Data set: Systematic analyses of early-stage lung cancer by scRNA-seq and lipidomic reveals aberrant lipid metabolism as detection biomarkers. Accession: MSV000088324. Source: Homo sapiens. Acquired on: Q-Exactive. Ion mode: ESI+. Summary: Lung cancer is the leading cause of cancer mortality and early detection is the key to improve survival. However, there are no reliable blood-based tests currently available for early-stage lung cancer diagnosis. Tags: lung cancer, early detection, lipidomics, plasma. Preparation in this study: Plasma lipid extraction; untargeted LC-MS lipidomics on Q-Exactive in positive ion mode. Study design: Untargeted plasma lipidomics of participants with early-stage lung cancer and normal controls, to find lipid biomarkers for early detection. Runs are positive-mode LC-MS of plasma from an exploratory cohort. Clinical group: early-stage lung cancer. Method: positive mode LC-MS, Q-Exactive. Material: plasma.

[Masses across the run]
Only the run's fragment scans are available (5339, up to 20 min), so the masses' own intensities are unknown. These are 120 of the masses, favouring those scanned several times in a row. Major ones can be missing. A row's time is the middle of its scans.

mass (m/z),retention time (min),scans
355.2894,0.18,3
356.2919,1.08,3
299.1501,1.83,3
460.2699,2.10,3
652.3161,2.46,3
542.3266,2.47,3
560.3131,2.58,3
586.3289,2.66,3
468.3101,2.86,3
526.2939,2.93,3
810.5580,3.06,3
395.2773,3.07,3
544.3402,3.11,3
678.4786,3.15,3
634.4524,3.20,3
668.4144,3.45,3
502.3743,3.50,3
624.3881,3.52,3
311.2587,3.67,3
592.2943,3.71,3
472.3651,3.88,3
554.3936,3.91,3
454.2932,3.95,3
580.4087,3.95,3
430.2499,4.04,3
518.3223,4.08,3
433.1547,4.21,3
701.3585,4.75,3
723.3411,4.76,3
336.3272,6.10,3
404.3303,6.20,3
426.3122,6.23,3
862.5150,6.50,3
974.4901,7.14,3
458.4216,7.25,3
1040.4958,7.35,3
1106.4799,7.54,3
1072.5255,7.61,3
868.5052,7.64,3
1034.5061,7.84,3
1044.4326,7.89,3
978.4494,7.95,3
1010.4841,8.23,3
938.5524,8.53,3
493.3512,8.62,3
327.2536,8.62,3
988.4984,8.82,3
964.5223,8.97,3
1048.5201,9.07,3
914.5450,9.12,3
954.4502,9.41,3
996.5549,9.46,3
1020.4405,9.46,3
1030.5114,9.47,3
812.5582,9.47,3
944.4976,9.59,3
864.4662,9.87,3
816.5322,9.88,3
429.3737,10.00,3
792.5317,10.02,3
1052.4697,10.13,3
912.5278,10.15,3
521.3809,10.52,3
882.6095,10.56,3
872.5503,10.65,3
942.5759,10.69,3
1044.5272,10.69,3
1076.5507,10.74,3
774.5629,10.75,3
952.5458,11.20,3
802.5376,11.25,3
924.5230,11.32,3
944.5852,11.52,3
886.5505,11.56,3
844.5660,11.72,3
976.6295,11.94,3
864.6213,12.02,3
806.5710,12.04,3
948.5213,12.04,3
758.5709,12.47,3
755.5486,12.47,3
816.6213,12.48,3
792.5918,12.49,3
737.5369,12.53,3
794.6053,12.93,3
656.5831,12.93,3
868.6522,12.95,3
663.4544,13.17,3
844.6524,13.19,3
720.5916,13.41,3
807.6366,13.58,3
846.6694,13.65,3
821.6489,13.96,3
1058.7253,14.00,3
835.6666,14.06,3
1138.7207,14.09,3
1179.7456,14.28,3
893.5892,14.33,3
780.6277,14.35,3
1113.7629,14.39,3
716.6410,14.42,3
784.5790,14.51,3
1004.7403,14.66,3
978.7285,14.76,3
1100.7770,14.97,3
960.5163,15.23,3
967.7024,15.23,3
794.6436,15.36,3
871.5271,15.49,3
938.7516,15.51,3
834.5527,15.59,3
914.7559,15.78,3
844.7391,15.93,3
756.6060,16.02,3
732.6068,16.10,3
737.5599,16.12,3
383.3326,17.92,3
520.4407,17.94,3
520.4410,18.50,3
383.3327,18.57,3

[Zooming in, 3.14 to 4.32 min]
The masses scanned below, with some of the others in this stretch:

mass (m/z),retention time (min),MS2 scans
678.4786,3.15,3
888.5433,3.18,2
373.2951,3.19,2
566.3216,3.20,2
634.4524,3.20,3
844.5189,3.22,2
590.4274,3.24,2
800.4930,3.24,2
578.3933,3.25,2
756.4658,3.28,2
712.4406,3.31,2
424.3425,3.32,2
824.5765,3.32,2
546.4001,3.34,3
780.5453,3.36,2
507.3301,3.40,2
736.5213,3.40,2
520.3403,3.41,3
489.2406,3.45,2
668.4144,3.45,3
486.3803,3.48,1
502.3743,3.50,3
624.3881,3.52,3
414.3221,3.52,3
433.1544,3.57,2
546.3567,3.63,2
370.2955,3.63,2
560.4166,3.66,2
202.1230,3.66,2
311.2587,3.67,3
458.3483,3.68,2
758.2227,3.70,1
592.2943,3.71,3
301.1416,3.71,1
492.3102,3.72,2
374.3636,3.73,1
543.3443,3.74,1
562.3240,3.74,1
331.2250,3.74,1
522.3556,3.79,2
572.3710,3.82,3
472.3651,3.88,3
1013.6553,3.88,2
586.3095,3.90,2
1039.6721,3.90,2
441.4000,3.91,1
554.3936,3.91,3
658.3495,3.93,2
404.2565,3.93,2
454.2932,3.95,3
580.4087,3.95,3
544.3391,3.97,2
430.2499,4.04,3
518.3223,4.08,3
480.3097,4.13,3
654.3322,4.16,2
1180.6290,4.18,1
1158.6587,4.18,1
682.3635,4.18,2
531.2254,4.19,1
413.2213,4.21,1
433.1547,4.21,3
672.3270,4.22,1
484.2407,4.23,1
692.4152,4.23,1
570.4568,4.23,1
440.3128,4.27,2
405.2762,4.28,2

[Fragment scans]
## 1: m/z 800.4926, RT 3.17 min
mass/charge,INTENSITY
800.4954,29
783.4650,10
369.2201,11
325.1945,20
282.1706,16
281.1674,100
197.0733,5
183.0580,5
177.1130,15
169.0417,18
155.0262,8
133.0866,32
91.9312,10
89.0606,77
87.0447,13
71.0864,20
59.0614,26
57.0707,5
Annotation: Fragments with one fitting formula: 89.0606 C4H9O2+, 87.0447 C4H7O2+, 71.0864 C5H11+, 59.0614 C2H7N2+, 57.0707 C4H9+. Formula: undetermined. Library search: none.

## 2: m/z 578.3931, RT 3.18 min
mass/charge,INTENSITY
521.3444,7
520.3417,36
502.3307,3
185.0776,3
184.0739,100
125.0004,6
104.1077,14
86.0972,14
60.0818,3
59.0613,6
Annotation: Fragments with one fitting formula: 104.1077 C5H14NO+, 86.0972 C5H12N+, 59.0613 C2H7N2+. Formula: undetermined. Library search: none.

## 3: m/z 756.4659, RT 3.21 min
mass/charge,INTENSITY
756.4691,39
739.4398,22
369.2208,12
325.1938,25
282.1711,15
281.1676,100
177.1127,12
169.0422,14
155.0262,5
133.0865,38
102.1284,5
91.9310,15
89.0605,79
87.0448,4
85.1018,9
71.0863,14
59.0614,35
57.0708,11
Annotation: Losses from the precursor: NH3 to 739.4398. Fragments with one fitting formula: 102.1284 C6H16N+, 89.0605 C4H9O2+, 85.1018 C6H13+, 71.0863 C5H11+, 59.0614 C2H7N2+, 57.0708 C4H9+. Tentative formulas, best first: C38H66N3O12+ 0.44. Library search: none.

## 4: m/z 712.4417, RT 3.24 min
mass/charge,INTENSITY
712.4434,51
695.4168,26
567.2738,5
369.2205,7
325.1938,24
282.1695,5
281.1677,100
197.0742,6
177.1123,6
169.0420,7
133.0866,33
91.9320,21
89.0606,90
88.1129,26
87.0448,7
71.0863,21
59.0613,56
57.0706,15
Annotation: Losses from the precursor: NH3 to 695.4168. Fragments with one fitting formula: 89.0606 C4H9O2+, 88.1129 C5H14N+, 87.0448 C4H7O2+, 71.0863 C5H11+, 59.0613 C2H7N2+, 57.0706 C4H9+. Tentative formulas, best first: C36H62N3O11+ 0.20. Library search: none.

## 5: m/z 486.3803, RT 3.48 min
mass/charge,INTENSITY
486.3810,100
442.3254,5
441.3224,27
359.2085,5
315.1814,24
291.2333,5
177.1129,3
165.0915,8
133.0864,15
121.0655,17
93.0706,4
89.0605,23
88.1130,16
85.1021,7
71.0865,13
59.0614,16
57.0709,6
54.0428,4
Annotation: Ion formula C27H52NO6+; adduct and structure open.
Fragment ions: 57.0709: C4H9+; 71.0865: C5H11+; 85.1021: C6H13+; 93.0706: C7H9+; 121.0655: C8H9O+; 165.0915: C10H13O2+; 315.1814: C16H27O6+; 441.3224: C25H45O6+; 486.3810: precursor

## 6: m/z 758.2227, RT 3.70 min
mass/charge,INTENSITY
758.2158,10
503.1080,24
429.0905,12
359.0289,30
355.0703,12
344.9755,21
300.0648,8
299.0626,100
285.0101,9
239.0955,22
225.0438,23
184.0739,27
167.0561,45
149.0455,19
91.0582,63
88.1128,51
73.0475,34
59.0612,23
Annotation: Likely siloxane background ion.

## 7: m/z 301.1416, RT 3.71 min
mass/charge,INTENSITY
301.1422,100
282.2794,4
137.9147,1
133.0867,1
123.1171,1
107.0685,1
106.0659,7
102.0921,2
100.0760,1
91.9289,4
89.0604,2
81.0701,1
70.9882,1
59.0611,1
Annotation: Fragments with one fitting formula: 106.0659 C7H8N+, 89.0604 C4H9O2+, 81.0701 C6H9+, 59.0611 C2H7N2+. Formula: undetermined. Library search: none.

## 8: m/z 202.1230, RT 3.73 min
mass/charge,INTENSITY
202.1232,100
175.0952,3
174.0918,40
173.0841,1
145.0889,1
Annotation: Tentatively 6-ethoxy-2,4-dimethylquinoline, CCOc1ccc2nc(C)cc(C)c2c1 (C13H15NO, [M+H]+). Likely class: Quinolines and derivatives.
Possible structures for C13H15NO [M+H]+ (probability): 6-ethoxy-2,4-dimethylquinoline, CCOc1ccc2nc(C)cc(C)c2c1: 0.67; none of these: 0.33
Fragment ions: 174.0918: C11H12NO+; 202.1232: precursor

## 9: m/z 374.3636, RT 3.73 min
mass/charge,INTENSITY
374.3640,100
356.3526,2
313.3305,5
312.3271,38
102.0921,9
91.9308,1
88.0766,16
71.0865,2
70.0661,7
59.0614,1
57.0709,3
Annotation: [M+H]+ of C22H47NO3; a weak lead is 2-[hexadecyl-[2-(2-hydroxyethoxy)ethyl]amino]ethanol, CCCCCCCCCCCCCCCCN(CCO)CCOCCO or something close to it.
Fragment ions: 57.0709: C4H9+; 70.0661: C4H8N+; 71.0865: C5H11+; 88.0766: C4H10NO+; 102.0921: C5H12NO+; 312.3271: C20H42NO+; 356.3526: C22H46NO2+; 374.3640: precursor

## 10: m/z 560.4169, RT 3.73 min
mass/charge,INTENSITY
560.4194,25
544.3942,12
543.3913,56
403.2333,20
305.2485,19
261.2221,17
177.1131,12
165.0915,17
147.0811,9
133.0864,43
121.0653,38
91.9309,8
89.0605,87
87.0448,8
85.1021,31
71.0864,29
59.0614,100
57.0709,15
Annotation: Ion C30H58NO8+, likely [M+NH4]+ of C30H54O8; structure open.
Fragment ions: 57.0709: C4H9+; 71.0864: C5H11+; 85.1021: C6H13+; 87.0448: C4H7O2+; 121.0653: C8H9O+; 147.0811: C10H11O+; 165.0915: C10H13O2+; 261.2221: C18H29O+; 305.2485: C20H33O2+; 403.2333: C20H35O8+; 543.3913: C30H55O8+; 560.4194: precursor

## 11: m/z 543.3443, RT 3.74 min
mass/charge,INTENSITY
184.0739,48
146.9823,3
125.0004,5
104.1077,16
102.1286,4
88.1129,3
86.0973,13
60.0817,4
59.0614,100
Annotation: Fragments with one fitting formula: 104.1077 C5H14NO+, 86.0973 C5H12N+, 59.0614 C2H7N2+. Tentative formulas, best first: C31H47N2O6+ 0.41. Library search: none.

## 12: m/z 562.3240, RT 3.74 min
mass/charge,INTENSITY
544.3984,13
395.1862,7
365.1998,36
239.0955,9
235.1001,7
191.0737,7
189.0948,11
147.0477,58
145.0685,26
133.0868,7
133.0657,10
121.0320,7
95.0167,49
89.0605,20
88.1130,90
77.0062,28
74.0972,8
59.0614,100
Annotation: Ion formula probably C27H48NO11+. The call may need more than this one scan. Much of the strong signal is not assigned to this ion.

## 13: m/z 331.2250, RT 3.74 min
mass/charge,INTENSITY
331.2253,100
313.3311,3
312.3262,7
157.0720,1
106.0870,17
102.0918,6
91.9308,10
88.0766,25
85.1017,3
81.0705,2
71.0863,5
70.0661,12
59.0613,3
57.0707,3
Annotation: Fragments with one fitting formula: 106.0870 C4H12NO2+, 88.0766 C4H10NO+, 85.1017 C6H13+, 81.0705 C6H9+, 71.0863 C5H11+, 70.0661 C4H8N+, 59.0613 C2H7N2+, 57.0707 C4H9+. Tentative formulas, best first: C16H31N2O5+ 0.09. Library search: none.

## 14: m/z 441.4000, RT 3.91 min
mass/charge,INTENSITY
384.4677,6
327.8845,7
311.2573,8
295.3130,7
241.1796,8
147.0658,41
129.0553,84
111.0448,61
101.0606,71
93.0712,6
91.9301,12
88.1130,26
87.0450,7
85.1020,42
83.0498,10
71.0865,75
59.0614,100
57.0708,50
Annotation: Fragments with one fitting formula: 93.0712 C7H9+, 88.1130 C5H14N+, 87.0450 C4H7O2+, 85.1020 C6H13+, 71.0865 C5H11+, 59.0614 C2H7N2+, 57.0708 C4H9+. Formula: undetermined. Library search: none.

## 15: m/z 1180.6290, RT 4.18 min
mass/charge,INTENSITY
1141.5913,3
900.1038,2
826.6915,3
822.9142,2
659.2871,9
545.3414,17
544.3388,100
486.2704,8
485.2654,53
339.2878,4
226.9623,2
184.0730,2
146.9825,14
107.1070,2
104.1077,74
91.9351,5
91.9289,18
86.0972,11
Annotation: Fragments with one fitting formula: 104.1077 C5H14NO+, 86.0972 C5H12N+. Formula: undetermined. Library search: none.

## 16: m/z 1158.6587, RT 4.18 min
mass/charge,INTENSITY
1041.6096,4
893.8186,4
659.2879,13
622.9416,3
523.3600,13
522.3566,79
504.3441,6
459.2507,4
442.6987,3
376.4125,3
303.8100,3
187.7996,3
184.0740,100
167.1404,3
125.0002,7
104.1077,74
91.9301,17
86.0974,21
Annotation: Fragments with one fitting formula: 104.1077 C5H14NO+, 86.0974 C5H12N+. Formula: undetermined. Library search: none.

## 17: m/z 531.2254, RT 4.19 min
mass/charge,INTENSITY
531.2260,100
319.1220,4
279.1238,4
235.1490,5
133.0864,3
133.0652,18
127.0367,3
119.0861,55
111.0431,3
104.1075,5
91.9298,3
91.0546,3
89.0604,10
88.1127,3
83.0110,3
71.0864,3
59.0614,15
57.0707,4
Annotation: Fragments with one fitting formula: 119.0861 C9H11+, 104.1075 C5H14NO+, 89.0604 C4H9O2+, 88.1127 C5H14N+, 71.0864 C5H11+, 59.0614 C2H7N2+, 57.0707 C4H9+. Tentative formulas, best first: C32H32N2NaO4+ 0.26. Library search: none.

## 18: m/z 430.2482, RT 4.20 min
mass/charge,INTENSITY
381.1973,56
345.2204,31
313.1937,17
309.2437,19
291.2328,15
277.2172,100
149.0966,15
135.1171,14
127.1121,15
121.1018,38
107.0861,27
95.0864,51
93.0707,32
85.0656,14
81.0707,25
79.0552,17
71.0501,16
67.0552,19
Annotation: Fragments with one fitting formula: 121.1018 C9H13+, 107.0861 C8H11+, 95.0864 C7H11+, 93.0707 C7H9+, 81.0707 C6H9+, 79.0552 C6H7+, 67.0552 C5H7+. Formula: undetermined. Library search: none.

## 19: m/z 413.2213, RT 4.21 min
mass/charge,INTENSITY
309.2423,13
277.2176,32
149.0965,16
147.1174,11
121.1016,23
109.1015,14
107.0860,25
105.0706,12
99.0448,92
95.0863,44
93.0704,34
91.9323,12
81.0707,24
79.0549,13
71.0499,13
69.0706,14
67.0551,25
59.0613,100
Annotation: Fragments with one fitting formula: 147.1174 C11H15+, 121.1016 C9H13+, 109.1015 C8H13+, 107.0860 C8H11+, 105.0706 C8H9+, 95.0863 C7H11+, 93.0704 C7H9+, 81.0707 C6H9+, 79.0549 C6H7+, 69.0706 C5H9+, 67.0551 C5H7+, 59.0613 C2H7N2+. Formula: undetermined. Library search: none.

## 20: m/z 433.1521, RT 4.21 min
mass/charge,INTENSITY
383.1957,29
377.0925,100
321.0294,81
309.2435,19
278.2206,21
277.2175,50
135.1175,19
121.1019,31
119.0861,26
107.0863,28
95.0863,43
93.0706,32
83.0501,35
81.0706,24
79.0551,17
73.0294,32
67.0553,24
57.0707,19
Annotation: Losses from the precursor: C4H8 to 377.0925. Fragments with one fitting formula: 135.1175 C10H15+, 121.1019 C9H13+, 119.0861 C9H11+, 107.0863 C8H11+, 95.0863 C7H11+, 93.0706 C7H9+, 81.0706 C6H9+, 79.0551 C6H7+, 73.0294 C3H5O2+, 67.0553 C5H7+, 57.0707 C4H9+. Tentative formulas, best first: C19H29O9S+ 0.10. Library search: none.

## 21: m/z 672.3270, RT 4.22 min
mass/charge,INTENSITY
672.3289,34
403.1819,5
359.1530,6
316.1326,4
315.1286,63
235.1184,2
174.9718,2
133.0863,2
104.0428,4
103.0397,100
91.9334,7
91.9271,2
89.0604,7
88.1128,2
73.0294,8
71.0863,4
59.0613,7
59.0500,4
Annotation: Fragments with one fitting formula: 103.0397 C4H7O3+, 89.0604 C4H9O2+, 73.0294 C3H5O2+, 59.0613 C2H7N2+. Formula: undetermined. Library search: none.

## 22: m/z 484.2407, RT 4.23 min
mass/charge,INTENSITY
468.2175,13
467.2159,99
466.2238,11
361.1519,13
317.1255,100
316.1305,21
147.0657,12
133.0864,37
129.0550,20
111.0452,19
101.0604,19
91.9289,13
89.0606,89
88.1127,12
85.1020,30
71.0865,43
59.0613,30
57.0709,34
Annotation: Losses from the precursor: NH3 to 467.2159. Fragments with one fitting formula: 89.0606 C4H9O2+, 88.1127 C5H14N+, 85.1020 C6H13+, 71.0865 C5H11+, 59.0613 C2H7N2+, 57.0709 C4H9+. Tentative formulas, best first: C24H35N3NaO6+ 0.20; C21H34N5O8+ 0.19. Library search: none.

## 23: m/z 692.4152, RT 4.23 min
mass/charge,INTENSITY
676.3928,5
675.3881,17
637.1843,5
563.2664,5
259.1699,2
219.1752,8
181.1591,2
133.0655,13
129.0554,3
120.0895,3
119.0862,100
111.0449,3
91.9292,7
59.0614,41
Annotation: Fragments with one fitting formula: 119.0862 C9H11+, 59.0614 C2H7N2+. Tentative formulas, best first: C36H58N3O10+ 0.09. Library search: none.

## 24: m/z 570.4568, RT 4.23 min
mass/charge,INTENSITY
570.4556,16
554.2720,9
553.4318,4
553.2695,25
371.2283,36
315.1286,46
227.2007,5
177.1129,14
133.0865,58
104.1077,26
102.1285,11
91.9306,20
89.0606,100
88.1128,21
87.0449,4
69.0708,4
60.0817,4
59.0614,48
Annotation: Ion formula probably C29H64NO9+.
Fragment ions: 87.0449: C4H7O2+; 89.0606: C4H9O2+; 133.0865: C6H13O3+; 177.1129: C8H17O4+; 227.2007: C14H27O2+; 371.2283: C16H35O9+; 570.4556: precursor

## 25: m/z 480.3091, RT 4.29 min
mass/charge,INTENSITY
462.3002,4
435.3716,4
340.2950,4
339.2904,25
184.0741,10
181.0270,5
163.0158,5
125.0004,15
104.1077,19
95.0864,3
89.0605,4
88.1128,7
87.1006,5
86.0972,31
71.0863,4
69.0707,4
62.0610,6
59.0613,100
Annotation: Ion formula C23H47NO7P+; adduct and structure open. Likely class: Glycerophospholipids.
Fragment ions: 62.0610: C2H8NO+; 69.0707: C5H9+; 71.0863: C5H11+; 86.0972: C5H12N+; 88.1128: C5H14N+; 104.1077: C5H14NO+; 125.0004: C2H6O4P+; 163.0158: C5H8O4P+; 181.0270: C5H10O5P+; 339.2904: C21H39O3+; 462.3002: C23H45NO6P+

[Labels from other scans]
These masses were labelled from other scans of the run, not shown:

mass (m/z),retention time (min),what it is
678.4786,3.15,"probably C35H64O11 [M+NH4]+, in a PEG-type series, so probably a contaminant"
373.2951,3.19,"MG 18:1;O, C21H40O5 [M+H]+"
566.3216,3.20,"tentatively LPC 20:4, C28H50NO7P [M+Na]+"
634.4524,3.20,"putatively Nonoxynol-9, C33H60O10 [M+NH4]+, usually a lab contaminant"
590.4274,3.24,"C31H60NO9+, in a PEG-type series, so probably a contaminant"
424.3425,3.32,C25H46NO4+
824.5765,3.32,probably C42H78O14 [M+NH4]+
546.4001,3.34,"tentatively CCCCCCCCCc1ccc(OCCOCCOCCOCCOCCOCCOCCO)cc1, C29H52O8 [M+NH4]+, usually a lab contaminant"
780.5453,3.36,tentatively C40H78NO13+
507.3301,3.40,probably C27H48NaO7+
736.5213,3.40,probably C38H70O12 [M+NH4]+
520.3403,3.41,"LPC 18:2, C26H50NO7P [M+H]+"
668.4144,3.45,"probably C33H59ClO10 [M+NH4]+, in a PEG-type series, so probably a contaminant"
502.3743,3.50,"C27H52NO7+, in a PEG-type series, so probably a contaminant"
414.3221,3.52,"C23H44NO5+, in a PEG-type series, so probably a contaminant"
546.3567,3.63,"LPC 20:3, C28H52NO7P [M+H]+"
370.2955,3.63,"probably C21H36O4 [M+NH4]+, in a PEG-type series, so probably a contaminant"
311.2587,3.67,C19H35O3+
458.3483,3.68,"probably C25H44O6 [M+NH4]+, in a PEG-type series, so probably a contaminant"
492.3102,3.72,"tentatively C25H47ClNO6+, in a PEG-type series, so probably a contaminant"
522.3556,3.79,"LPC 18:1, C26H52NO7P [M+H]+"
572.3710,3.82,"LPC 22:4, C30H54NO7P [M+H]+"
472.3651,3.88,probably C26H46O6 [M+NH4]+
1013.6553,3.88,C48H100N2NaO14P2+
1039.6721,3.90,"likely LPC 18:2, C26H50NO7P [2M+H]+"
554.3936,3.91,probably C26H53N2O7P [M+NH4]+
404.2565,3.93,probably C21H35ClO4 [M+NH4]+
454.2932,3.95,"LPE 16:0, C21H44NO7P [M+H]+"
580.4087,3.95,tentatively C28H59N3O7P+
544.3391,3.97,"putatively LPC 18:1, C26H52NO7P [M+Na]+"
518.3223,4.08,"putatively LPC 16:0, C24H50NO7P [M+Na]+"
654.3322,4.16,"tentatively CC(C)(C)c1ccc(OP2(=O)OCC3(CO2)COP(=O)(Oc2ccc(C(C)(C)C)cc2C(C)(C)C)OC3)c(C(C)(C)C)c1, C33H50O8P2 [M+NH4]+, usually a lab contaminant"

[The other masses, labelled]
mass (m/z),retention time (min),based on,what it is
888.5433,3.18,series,"likely a PEG-type polymer or detergent, in a series with steps of C2H4O"
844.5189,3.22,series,"likely a PEG-type polymer or detergent, in a series with steps of C2H4O"
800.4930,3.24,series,"likely a PEG-type polymer or detergent, in a series with steps of C2H4O"
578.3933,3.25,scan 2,unlabelled
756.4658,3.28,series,"likely a PEG-type polymer or detergent, in a series with steps of C2H4O"
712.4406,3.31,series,"likely a PEG-type polymer or detergent, in a series with steps of C2H4O"
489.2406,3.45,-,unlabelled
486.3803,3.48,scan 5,C27H52NO6+
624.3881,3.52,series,"likely a PEG-type polymer or detergent, in a series with steps of C2H4O"
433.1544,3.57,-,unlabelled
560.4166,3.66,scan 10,probably C30H54O8 [M+NH4]+
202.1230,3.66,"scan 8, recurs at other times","tentatively 6-ethoxy-2,4-dimethylquinoline, C13H15NO [M+H]+ (perhaps background, or a peak's tail)"
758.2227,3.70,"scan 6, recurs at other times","probably a siloxane background ion (perhaps background, or a peak's tail)"
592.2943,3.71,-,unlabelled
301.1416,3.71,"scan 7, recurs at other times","unlabelled (perhaps background, or a peak's tail)"
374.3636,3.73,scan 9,"tentatively 2-[hexadecyl-[2-(2-hydroxyethoxy)ethyl]amino]ethanol or an isomer, C22H47NO3 [M+H]+, usually a lab contaminant"
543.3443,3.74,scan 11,unlabelled
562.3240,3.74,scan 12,tentatively C27H48NO11+ (the spectrum may be mixed)
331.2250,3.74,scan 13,unlabelled
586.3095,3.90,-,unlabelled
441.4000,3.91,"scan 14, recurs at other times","unlabelled (perhaps background, or a peak's tail)"
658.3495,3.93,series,"likely a PEG-type polymer or detergent, in a series with steps of C2H4O"
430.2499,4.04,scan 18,unlabelled
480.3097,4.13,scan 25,C23H47NO7P+
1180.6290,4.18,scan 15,unlabelled
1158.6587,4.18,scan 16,unlabelled
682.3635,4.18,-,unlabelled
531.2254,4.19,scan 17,unlabelled
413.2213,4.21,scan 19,unlabelled
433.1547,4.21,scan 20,unlabelled
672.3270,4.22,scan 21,unlabelled
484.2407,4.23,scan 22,unlabelled
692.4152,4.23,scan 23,unlabelled
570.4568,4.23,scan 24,tentatively C29H64NO9+
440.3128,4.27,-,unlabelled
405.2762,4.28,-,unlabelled